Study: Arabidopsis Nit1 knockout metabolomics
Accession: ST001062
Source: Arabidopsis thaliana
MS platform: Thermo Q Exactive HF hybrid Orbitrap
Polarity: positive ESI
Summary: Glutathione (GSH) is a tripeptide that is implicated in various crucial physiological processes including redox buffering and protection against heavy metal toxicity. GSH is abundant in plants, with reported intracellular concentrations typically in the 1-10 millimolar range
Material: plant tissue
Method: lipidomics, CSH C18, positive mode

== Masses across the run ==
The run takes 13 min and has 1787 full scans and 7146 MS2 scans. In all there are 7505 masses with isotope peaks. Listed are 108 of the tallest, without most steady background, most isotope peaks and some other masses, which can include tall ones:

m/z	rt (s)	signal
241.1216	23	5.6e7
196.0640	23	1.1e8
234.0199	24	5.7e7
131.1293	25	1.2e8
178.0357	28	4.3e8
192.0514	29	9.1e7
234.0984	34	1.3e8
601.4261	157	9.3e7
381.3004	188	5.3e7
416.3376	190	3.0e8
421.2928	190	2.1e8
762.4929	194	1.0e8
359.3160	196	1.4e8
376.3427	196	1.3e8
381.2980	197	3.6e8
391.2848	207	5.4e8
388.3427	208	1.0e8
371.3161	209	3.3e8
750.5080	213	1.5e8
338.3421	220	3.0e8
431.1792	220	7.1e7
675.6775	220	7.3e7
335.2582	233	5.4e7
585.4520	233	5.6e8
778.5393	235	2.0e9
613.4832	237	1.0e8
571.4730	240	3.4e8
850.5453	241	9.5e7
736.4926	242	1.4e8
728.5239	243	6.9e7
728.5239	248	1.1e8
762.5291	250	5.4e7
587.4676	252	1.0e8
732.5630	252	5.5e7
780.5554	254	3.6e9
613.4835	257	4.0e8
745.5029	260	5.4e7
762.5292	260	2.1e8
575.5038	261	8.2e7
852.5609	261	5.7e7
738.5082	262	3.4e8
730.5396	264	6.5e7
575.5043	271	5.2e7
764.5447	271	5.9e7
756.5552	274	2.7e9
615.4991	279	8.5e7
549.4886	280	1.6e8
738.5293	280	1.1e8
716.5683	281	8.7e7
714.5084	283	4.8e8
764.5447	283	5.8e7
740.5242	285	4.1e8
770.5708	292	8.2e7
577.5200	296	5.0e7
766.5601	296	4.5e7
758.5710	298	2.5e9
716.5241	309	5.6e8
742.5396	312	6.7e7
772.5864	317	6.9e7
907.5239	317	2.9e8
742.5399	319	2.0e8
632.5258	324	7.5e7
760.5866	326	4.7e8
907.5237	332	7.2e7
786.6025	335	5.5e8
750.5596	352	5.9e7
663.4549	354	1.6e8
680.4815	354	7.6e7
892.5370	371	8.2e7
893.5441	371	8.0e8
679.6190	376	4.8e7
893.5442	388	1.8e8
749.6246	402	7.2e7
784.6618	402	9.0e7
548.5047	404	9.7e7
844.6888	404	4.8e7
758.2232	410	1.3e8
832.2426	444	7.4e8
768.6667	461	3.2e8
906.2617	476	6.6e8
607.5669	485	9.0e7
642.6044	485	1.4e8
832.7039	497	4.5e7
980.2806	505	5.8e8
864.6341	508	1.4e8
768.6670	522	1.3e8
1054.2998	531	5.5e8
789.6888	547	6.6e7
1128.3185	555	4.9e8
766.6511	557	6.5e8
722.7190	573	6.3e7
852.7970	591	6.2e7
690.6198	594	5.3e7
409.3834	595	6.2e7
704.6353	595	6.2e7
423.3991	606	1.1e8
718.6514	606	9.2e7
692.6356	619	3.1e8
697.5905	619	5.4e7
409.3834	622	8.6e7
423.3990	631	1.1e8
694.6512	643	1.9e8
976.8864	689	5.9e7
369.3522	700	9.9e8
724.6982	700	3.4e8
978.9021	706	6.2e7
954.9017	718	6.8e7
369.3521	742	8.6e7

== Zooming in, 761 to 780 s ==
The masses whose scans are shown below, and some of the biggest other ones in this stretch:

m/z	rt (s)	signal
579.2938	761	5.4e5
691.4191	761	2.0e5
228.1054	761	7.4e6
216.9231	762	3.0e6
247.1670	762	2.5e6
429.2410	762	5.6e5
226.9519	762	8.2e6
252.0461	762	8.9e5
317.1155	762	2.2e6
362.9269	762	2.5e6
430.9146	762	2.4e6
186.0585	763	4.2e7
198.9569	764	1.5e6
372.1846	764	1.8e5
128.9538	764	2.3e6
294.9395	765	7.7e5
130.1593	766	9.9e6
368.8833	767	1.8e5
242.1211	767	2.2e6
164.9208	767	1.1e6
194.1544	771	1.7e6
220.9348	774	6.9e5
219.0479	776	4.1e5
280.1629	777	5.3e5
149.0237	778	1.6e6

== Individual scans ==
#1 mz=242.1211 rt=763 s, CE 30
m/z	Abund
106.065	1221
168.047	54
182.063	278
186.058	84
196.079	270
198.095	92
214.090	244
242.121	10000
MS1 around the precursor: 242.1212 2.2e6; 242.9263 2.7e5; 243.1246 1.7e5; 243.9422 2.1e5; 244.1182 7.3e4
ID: Ion formula probably C12H20NO2S+. This spectrum alone may not be enough to confirm it.
Peak formulas, by exact mass:
106.065 C7H8N+
168.047 C8H10NOS+ (C4H10O lost)
182.063 C9H12NOS+ (C3H8O lost)
186.058 C8H12NO2S+ (C4H8 lost)
196.079 C10H14NOS+ (C2H6O lost)
198.095 C10H16NOS+ (C2H4O lost)
214.090 C10H16NO2S+ (C2H4 lost)
242.121 C12H20NO2S+ precursor

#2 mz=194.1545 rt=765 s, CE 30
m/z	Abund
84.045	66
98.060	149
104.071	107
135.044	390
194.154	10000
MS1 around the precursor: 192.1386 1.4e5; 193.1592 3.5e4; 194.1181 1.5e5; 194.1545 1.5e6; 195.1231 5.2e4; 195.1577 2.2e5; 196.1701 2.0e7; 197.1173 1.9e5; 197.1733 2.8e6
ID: The ion is C12H20NO+. A better scan would help confirm this.

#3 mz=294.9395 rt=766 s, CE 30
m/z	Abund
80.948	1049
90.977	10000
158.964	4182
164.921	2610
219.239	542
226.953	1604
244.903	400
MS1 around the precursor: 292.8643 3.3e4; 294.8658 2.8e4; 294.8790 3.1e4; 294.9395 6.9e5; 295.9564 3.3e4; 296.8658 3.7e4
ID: Likely salt cluster ion.

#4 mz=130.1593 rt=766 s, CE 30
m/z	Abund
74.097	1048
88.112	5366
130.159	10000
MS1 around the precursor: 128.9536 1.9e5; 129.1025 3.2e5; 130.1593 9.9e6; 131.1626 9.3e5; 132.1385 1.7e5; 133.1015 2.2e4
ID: The ion is C8H20N+. Class: Organonitrogen compounds.
Peak formulas, by exact mass:
74.097 C4H12N+ (C4H8 lost)
88.112 C5H14N+ (C3H6 lost)
130.159 C8H20N+ precursor

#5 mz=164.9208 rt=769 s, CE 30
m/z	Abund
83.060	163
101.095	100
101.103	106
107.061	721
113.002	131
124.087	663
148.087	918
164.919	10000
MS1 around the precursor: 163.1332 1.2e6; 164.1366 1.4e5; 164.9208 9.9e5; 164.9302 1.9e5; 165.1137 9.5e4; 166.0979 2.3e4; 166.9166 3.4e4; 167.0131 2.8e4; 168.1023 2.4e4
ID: Formula: undetermined. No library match.

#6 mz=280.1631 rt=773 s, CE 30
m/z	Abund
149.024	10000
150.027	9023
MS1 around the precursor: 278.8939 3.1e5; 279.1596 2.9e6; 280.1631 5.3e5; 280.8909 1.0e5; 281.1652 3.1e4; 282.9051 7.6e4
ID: Tentatively Dibutyl phthalate, CCCCOC(=O)c1ccccc1C(=O)OCCCC or a related isomer (C16H22O4, [M+H]+). Class: Benzene and substituted derivatives. The selected precursor is its M+1 isotope peak.

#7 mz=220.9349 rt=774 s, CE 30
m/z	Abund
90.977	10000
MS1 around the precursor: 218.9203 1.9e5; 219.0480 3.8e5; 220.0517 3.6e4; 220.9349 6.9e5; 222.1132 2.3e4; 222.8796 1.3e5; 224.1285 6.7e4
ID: Likely inorganic or metal-containing ion.

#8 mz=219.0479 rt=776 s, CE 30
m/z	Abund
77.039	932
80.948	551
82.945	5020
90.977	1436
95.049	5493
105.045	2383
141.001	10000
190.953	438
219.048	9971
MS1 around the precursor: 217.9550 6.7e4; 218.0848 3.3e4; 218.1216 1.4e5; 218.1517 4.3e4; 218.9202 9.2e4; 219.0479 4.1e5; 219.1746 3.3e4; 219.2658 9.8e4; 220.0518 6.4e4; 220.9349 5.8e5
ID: [M+H]+ of C12H10O2S, probably Diphenylsulfone, O=S(=O)(c1ccccc1)c1ccccc1. Class: Benzene and substituted derivatives. A better scan would help confirm this.
Candidates for C12H10O2S [M+H]+, with the chance of each:
Diphenylsulfone, O=S(=O)(c1ccccc1)c1ccccc1 (85%)
other (15%)
Peak formulas, by exact mass:
77.039 C6H5+ phenyl
95.049 C6H7O+
141.001 C6H5O2S+ (piece *S(=O)(=O)c1ccccc1)
219.048 C12H11O2S+ precursor

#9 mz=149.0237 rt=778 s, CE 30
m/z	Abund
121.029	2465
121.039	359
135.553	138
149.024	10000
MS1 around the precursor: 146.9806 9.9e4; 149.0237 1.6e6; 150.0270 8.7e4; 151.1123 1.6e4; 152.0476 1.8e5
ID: The ion is C8H5O3+.
Peak formulas, by exact mass:
121.029 C7H5O2+ (CO lost)
149.024 C8H5O3+ precursor

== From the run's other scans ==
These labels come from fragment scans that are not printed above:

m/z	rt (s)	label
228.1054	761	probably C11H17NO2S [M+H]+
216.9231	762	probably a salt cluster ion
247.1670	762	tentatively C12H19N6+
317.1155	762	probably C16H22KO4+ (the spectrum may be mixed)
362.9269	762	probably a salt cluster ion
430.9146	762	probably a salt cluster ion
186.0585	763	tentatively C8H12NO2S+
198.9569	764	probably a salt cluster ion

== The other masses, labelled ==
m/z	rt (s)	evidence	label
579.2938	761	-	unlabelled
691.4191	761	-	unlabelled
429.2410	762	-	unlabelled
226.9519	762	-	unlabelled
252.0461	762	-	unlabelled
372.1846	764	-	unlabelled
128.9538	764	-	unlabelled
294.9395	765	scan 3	probably a salt cluster ion
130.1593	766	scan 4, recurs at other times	C8H20N+ (perhaps background, or a peak's tail)
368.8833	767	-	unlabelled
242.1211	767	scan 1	tentatively C12H20NO2S+
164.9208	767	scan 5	unlabelled
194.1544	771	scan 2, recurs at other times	probably C12H20NO+ (perhaps background, or a peak's tail)
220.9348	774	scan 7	probably an inorganic or metal-containing ion
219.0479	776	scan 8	likely Diphenylsulfone, C12H10O2S [M+H]+, usually a lab contaminant
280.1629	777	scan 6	perhaps an isotope peak of C16H23O4+
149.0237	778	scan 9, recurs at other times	C8H5O3+ (perhaps background, or a peak's tail)